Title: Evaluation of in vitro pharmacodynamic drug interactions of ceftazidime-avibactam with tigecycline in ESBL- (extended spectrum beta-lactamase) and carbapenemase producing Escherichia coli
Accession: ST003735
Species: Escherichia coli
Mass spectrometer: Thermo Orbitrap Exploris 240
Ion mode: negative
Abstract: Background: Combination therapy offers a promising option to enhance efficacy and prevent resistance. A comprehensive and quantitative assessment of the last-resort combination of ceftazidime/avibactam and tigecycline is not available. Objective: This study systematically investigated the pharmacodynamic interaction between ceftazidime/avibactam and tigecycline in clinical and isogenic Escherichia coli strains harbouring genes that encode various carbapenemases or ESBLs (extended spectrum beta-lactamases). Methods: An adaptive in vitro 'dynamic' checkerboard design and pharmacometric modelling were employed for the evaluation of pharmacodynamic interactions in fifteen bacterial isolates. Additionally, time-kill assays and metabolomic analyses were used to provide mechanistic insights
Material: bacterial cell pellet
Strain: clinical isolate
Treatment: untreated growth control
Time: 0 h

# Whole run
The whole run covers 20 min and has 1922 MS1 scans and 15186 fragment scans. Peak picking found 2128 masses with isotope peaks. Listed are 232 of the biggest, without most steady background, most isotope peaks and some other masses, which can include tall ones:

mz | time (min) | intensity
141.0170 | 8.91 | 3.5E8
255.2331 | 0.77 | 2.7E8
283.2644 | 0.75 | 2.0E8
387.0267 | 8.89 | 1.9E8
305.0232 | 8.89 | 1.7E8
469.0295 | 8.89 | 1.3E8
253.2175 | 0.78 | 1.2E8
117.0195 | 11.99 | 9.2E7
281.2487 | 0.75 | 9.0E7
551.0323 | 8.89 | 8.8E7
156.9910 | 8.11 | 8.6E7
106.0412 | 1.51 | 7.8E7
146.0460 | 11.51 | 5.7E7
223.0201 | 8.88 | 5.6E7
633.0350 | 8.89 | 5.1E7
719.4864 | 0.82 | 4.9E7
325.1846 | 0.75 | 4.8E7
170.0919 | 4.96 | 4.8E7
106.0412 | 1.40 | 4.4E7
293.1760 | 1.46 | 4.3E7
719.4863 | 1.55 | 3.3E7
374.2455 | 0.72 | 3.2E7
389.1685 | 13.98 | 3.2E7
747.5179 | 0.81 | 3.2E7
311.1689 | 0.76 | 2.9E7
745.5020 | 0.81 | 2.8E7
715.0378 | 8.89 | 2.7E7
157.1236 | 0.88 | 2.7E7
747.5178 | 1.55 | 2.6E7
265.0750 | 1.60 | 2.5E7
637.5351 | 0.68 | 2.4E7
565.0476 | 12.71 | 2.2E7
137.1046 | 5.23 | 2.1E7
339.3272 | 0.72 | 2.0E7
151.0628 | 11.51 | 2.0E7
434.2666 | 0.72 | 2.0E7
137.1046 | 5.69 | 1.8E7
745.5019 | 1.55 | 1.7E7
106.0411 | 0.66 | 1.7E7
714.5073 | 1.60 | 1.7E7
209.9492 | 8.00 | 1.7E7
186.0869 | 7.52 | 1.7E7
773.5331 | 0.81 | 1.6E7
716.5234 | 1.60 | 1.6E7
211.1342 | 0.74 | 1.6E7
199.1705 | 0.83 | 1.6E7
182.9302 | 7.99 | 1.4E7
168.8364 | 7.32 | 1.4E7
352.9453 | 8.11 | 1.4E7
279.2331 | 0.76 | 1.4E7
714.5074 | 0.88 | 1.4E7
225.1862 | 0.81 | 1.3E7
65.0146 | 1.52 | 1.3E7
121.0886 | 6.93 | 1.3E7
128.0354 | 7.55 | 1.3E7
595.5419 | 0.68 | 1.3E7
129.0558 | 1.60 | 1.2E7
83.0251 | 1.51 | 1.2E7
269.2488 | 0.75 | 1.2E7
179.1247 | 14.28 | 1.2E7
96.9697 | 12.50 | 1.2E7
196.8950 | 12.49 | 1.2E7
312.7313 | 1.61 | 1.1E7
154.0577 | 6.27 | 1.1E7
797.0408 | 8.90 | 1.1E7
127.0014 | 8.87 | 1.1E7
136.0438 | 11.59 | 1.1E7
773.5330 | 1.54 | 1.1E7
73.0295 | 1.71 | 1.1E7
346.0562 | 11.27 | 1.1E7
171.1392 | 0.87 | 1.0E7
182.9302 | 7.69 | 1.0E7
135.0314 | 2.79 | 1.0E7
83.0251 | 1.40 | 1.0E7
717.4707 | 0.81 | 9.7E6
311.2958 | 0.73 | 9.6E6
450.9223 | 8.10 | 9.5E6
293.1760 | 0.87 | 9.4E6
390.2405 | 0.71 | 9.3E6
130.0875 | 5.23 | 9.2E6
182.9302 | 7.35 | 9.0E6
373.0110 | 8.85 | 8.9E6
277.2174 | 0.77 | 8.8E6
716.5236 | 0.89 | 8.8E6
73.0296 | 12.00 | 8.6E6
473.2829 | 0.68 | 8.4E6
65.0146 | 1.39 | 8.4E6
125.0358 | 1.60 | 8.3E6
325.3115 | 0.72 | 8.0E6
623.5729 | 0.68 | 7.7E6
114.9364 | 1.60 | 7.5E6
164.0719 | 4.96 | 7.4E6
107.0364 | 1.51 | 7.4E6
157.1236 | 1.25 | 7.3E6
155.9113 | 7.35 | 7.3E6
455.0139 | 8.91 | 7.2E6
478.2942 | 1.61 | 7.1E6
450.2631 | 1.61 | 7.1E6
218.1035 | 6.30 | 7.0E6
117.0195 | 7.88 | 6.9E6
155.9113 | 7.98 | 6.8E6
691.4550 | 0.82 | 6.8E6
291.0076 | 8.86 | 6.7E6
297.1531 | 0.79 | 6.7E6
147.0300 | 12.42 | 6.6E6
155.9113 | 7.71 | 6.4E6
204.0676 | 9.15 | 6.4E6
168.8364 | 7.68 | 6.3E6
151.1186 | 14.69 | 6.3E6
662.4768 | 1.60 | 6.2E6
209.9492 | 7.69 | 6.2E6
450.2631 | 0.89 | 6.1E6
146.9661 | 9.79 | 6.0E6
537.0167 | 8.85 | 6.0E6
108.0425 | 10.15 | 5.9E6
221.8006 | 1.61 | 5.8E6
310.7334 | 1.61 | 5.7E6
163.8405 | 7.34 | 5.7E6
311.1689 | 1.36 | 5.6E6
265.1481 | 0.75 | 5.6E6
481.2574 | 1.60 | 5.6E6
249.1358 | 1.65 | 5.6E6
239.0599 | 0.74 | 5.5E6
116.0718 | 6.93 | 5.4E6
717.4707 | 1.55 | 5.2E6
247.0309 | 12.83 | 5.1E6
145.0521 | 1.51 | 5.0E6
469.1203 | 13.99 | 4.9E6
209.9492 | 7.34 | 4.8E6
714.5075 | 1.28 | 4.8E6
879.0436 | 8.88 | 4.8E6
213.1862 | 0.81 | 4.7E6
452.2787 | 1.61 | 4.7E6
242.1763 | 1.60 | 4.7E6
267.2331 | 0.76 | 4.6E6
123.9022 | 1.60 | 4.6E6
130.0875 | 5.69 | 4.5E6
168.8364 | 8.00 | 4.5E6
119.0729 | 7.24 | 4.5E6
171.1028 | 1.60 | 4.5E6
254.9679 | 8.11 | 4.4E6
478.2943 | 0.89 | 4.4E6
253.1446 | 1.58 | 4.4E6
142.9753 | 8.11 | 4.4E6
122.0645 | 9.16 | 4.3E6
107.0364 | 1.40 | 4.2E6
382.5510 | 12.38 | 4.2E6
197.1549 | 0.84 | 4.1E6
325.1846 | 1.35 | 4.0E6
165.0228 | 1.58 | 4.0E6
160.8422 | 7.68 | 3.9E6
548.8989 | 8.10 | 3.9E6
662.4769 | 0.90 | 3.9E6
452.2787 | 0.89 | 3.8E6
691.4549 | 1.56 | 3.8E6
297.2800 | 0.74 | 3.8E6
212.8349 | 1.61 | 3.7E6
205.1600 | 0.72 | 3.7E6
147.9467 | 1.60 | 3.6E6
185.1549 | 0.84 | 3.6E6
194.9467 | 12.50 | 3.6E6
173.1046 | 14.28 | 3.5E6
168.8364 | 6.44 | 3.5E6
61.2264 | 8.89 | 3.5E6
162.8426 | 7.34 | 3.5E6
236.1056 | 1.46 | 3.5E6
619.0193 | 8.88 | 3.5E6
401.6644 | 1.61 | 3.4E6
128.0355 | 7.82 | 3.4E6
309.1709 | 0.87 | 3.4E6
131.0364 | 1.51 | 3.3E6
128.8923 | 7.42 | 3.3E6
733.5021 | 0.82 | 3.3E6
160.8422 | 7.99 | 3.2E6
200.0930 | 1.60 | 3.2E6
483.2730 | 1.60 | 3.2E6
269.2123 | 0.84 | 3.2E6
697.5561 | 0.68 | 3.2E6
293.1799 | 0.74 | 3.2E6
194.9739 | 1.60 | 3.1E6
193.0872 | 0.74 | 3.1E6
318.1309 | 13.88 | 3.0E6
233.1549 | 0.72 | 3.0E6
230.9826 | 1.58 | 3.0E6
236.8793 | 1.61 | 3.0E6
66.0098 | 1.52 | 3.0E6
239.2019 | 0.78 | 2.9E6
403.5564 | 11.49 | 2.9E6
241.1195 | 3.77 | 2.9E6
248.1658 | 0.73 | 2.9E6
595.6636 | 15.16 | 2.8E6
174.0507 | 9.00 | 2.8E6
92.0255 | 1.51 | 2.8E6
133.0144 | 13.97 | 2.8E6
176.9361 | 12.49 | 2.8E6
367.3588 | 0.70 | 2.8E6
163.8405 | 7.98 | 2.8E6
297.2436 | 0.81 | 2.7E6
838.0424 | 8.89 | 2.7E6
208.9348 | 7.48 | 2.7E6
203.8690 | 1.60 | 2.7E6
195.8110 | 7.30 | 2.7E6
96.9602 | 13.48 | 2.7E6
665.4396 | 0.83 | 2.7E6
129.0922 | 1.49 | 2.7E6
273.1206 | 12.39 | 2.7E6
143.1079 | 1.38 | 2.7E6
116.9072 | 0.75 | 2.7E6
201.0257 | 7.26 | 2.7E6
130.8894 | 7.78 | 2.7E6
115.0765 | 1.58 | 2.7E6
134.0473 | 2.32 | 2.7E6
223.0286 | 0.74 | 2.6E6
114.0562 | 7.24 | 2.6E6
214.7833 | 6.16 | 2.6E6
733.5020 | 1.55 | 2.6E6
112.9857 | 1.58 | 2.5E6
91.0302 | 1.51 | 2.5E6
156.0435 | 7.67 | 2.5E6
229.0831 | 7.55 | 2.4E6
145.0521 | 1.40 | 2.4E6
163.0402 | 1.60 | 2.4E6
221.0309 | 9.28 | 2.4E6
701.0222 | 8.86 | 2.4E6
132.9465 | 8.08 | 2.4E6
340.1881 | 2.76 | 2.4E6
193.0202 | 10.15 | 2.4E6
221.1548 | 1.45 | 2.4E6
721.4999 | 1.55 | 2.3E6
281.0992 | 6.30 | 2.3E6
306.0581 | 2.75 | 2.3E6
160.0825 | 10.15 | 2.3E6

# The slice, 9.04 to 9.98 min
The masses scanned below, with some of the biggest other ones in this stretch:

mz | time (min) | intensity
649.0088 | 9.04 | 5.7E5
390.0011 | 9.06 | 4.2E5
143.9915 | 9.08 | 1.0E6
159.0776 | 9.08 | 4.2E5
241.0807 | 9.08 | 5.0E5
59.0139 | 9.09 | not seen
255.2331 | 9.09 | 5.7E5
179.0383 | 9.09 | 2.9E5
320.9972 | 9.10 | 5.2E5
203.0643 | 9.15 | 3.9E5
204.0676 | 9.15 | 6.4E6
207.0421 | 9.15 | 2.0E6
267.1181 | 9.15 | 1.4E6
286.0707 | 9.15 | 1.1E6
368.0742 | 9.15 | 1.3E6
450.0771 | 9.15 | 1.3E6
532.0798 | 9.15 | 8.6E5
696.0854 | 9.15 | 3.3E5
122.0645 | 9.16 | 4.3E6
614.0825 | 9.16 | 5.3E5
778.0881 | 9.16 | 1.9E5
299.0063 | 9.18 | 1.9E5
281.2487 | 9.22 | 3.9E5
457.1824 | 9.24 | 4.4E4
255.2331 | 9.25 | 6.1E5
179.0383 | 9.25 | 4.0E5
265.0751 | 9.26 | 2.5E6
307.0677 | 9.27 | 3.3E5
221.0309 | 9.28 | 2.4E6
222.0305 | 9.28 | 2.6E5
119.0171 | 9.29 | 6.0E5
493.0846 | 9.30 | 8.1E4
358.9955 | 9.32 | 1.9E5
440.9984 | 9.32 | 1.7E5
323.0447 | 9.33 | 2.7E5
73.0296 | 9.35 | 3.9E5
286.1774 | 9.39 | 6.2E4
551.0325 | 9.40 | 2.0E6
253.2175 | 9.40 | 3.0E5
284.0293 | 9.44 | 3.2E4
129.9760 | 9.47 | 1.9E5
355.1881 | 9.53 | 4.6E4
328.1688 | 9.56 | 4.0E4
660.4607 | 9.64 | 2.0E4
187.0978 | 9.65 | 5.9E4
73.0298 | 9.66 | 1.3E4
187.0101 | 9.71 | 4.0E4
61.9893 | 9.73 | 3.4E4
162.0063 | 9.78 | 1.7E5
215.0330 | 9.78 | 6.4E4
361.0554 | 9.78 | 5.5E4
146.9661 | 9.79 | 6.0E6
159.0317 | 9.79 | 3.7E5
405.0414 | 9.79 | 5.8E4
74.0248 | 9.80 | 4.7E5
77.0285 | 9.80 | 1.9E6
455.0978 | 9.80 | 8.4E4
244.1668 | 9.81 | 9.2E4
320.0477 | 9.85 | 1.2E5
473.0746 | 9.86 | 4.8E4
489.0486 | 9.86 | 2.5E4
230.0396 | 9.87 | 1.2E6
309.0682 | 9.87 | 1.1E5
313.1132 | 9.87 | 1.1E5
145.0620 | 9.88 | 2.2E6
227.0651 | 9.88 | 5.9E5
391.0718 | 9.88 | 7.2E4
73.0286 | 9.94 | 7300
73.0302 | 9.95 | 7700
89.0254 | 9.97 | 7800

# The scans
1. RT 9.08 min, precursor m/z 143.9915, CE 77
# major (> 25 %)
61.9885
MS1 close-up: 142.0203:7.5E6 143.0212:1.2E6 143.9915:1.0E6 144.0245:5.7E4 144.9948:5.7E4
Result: Reads as salt cluster ion (C2H3NO5Na-).

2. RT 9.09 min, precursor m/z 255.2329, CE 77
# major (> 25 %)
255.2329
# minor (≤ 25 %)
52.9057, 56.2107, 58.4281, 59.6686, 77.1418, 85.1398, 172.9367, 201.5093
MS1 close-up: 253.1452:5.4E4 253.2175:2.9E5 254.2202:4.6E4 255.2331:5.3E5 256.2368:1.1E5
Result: Ion formula C16H31O2-; adduct and structure open. This scan alone may not settle the call.

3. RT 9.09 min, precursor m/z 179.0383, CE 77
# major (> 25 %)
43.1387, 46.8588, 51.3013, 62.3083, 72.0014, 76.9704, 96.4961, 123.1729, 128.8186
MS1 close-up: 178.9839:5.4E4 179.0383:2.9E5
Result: Ion formula probably C6H11O4S-. This scan alone may not settle the call. Some main peaks are unassigned, so the spectrum may be mixed.

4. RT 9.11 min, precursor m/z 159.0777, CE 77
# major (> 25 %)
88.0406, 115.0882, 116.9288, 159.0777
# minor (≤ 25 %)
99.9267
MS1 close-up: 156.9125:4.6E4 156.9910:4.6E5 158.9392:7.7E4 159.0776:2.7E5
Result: [M-H]- of C6H12N2O3; probably alanyl-L-alanine, CC(N)C(=O)NC(C)C(=O)O or a near isomer.
Peak assignments: 159.0777 = C6H11N2O3- precursor | 115.0882 = C5H11N2O- (loss of CO2) | 88.0406 = C3H6NO2- (loss of C3H5NO)

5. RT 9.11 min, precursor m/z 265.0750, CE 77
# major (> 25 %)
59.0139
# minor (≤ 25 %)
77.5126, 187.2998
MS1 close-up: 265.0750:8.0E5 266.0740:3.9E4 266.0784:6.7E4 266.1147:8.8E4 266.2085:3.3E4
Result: Ion formula C10H17O6S-; adduct and structure open. This scan alone may not settle the call.
Peak assignments: 59.0139 = C2H3O2-

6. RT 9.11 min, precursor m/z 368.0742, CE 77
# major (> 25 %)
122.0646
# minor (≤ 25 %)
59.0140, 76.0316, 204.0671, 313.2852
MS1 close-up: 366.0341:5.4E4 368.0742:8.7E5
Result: Candidate ion formulas, none certain: C15H18N3O4S2-, score 0.33. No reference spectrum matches.

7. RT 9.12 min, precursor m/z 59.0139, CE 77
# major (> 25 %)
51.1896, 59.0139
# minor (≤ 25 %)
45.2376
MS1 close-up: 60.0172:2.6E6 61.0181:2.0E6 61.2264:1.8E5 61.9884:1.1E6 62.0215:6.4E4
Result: Ion formula C2H3O2-; adduct and structure open. This scan alone may not settle the call.

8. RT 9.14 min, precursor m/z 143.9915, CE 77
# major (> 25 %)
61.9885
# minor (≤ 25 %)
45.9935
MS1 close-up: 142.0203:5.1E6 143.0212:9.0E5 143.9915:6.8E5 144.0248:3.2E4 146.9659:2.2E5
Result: Reads as salt cluster ion (C2H3NO5Na-).

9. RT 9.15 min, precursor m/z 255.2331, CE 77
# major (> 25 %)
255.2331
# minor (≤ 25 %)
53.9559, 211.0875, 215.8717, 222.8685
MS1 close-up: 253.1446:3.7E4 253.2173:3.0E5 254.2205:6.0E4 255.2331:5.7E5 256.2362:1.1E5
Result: Ion formula probably C16H31O2-.

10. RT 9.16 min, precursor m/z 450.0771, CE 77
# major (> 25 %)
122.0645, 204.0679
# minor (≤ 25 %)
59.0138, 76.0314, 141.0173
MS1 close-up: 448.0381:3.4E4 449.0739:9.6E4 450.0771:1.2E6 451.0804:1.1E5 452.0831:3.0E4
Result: Candidate ion formulas, none certain: C25H15F3NO2S-, score 0.20. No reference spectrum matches.

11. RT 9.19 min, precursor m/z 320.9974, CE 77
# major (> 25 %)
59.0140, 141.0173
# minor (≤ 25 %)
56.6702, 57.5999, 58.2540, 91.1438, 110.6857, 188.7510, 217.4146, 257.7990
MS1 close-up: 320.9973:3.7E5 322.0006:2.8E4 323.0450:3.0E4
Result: Reads as salt cluster ion (C8H12O8Na2K-). This scan alone may not settle the call.

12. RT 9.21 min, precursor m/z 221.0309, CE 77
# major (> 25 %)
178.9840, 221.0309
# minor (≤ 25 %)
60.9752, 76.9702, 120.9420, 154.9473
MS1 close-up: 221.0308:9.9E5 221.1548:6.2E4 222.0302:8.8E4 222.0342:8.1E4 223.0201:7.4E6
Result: Likely inorganic or metal-containing ion.

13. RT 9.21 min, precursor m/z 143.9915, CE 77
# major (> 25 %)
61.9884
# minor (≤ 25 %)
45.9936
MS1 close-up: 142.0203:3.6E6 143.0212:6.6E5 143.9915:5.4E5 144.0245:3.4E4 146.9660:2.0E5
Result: Reads as salt cluster ion (C2H3NO5Na-). This scan alone may not settle the call.

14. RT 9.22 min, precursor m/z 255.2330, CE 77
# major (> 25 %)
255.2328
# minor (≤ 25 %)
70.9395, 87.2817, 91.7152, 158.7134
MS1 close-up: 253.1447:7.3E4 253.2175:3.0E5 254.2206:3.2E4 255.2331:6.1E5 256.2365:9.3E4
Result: Ion formula probably C16H31O2-. This scan alone may not settle the call.

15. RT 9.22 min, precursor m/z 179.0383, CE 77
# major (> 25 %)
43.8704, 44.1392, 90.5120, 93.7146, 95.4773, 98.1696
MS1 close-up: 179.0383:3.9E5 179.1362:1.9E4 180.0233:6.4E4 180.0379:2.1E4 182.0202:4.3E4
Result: Ion formula probably C6H11O4S-. This scan alone may not settle the call. Some main peaks are unassigned, so the spectrum may be mixed.

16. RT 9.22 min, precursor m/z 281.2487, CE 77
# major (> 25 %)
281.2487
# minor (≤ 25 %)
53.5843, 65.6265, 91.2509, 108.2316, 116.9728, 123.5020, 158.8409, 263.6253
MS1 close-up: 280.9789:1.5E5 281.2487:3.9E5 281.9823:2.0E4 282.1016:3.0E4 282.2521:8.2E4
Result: Ion formula C18H33O2-; adduct and structure open. This scan alone may not settle the call.

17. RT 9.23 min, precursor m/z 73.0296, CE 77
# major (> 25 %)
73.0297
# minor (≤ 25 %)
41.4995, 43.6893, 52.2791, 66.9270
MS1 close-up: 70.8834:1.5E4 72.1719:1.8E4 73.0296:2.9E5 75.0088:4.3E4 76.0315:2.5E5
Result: Ion formula probably C3H5O2-. This scan alone may not settle the call.

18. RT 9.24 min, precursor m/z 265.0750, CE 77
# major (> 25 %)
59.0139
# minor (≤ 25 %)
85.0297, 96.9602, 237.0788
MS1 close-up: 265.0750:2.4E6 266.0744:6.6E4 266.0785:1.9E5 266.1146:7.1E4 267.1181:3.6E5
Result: Ion formula probably C10H17O6S-. This scan alone may not settle the call.
Peak assignments: 96.9602 = HO4S- | 85.0297 = C4H5O2- | 59.0139 = C2H3O2-

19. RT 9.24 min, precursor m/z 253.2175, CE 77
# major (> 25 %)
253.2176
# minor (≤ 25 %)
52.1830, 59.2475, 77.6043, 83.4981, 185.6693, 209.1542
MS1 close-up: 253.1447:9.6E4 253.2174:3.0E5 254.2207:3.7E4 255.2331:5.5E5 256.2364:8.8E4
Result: Ion formula C16H29O2-; adduct and structure open. This scan alone may not settle the call.

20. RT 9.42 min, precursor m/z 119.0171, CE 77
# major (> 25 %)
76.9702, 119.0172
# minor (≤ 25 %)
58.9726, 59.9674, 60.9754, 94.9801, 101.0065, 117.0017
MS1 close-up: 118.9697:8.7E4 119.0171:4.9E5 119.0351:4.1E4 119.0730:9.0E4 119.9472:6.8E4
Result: Ion formula probably C4H7O2S-.
Peak assignments: 119.0172 = C4H7O2S- precursor | 101.0065 = C4H5OS- (loss of H2O) | 76.9702 = CHO2S- (loss of C3H6) | 60.9754 = CHOS- (loss of C3H6O)

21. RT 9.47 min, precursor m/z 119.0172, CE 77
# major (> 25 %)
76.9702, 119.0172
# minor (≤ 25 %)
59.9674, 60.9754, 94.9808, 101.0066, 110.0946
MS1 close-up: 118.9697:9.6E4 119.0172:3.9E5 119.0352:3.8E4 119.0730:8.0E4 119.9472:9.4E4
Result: Ion formula probably C4H7O2S-. Likely class: Sulfonyls.
Peak assignments: 119.0172 = C4H7O2S- precursor | 101.0066 = C4H5OS- (loss of H2O) | 76.9702 = CHO2S- (loss of C3H6) | 60.9754 = CHOS- (loss of C3H6O)

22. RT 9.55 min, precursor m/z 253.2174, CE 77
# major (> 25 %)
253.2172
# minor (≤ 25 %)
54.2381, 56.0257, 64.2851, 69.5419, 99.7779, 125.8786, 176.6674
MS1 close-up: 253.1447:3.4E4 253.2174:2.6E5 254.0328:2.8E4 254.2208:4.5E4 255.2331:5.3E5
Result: Ion formula C16H29O2-; adduct and structure open. This scan alone may not settle the call.

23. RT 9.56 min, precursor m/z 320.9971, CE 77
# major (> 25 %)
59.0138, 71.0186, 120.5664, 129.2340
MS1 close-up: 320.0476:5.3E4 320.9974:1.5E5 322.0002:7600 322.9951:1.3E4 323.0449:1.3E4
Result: Reads as salt cluster ion (C8H12O8Na2K-). This scan alone may not settle the call.

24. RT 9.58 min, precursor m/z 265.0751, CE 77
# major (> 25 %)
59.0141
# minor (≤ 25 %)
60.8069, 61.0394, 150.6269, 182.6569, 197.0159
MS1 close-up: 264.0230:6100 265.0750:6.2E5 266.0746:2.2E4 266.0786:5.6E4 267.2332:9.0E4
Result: Ion formula probably C10H17O6S-. This scan alone may not settle the call.
Peak assignments: 59.0141 = C2H3O2-

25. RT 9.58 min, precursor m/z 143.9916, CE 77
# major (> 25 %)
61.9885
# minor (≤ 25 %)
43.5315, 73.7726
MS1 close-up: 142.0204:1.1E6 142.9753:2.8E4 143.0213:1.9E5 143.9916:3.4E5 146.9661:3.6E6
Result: Reads as salt cluster ion (C2H3NO5Na-). This scan alone may not settle the call.

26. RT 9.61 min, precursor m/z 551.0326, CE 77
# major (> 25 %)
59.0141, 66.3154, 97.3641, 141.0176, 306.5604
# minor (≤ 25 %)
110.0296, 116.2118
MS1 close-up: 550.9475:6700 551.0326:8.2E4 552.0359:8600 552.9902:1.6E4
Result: Reads as salt cluster ion (C14H21O14Na6-). This scan alone may not settle the call.

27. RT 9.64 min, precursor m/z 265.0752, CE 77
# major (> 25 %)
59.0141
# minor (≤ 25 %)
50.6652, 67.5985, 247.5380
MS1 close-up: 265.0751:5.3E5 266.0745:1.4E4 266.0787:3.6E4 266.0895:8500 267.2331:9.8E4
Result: Ion formula probably C10H17O6S-. This scan alone may not settle the call.
Peak assignments: 59.0141 = C2H3O2-

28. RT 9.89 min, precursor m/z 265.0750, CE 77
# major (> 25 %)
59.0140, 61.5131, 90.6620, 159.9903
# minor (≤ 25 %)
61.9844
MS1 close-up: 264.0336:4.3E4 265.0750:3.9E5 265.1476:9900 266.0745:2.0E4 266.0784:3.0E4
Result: Ion formula probably C10H17O6S-. This scan alone may not settle the call.

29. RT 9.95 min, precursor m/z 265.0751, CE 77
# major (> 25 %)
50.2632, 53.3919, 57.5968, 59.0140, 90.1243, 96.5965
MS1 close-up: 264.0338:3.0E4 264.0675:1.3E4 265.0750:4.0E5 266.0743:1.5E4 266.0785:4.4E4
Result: Ion formula probably C10H17O6S-. This scan alone may not settle the call. Some main peaks are unassigned, so the spectrum may be mixed.

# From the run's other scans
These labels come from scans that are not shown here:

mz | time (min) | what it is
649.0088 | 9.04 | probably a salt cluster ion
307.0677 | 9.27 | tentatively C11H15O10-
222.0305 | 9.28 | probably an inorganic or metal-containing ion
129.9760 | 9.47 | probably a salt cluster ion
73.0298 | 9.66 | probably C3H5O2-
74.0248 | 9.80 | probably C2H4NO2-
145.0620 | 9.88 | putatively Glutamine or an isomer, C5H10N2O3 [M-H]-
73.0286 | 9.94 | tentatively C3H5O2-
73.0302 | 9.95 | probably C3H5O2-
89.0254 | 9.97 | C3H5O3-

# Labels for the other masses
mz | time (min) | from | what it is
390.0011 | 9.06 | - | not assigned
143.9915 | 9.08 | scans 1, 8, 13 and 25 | probably a salt cluster ion
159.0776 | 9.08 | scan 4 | likely alanyl-L-alanine or an isomer, C6H12N2O3 [M-H]-
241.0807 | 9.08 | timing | probably [M-H+CH3COONa]- of the molecule that gives 159.0776 (likely alanyl-L-alanine or an isomer)
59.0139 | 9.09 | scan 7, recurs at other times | probably C2H3O2- (not in the survey scan, so doubtful) (perhaps background, or a peak's tail)
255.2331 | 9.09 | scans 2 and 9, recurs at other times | probably C16H31O2- (perhaps background, or a peak's tail)
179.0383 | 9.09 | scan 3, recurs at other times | tentatively C6H11O4S- (the spectrum may be mixed) (perhaps background, or a peak's tail)
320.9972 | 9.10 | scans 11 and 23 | probably a salt cluster ion
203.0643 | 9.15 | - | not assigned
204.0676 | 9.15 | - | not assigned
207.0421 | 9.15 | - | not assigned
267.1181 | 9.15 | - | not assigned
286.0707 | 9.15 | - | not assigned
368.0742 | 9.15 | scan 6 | not assigned
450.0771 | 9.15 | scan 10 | not assigned
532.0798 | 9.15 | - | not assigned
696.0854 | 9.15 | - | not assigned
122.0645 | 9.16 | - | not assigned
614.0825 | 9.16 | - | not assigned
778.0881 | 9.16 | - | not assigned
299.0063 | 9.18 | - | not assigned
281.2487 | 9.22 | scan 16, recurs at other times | probably C18H33O2- (perhaps background, or a peak's tail)
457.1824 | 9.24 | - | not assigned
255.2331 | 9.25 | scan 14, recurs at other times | tentatively C16H31O2- (perhaps background, or a peak's tail)
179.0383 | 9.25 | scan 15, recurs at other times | tentatively C6H11O4S- (the spectrum may be mixed) (perhaps background, or a peak's tail)
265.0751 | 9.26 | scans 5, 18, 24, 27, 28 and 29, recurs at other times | probably C10H17O6S- (perhaps background, or a peak's tail)
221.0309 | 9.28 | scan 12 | probably an inorganic or metal-containing ion
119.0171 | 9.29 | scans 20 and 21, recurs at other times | tentatively C4H7O2S- (perhaps background, or a peak's tail)
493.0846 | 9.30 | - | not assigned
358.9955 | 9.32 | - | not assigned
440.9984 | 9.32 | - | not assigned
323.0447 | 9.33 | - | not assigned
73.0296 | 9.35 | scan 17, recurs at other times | tentatively C3H5O2- (perhaps background, or a peak's tail)
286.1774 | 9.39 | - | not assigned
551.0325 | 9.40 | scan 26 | probably a salt cluster ion
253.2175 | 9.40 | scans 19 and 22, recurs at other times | probably C16H29O2- (perhaps background, or a peak's tail)
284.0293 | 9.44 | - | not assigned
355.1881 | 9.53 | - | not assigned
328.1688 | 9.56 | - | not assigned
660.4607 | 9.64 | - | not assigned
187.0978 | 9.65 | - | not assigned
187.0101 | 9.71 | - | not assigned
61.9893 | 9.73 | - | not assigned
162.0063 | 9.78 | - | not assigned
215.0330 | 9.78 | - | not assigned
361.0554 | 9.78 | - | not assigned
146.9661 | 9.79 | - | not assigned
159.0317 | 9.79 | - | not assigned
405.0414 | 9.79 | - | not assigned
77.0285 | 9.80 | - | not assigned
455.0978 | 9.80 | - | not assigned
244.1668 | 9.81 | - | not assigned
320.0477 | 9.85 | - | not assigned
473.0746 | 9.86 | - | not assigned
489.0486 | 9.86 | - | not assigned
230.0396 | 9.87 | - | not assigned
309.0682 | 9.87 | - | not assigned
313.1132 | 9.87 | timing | probably [2M+Na-2H]- of the molecule that gives 145.0620 (putatively Glutamine or an isomer)
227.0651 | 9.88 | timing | probably [M-H+CH3COONa]- of the molecule that gives 145.0620 (putatively Glutamine or an isomer)
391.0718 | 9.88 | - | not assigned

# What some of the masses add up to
- At 9.08 min, 2 masses probably come from one molecule, likely alanyl-L-alanine or an isomer (C6H12N2O3): 159.0776 [M-H]- and 241.0807 [M-H+CH3COONa]-.
- At 9.88 min, 3 masses probably come from one molecule, putatively Glutamine or an isomer (C5H10N2O3): 145.0620 [M-H]-, 227.0651 [M-H+CH3COONa]- and 313.1132 [2M+Na-2H]-.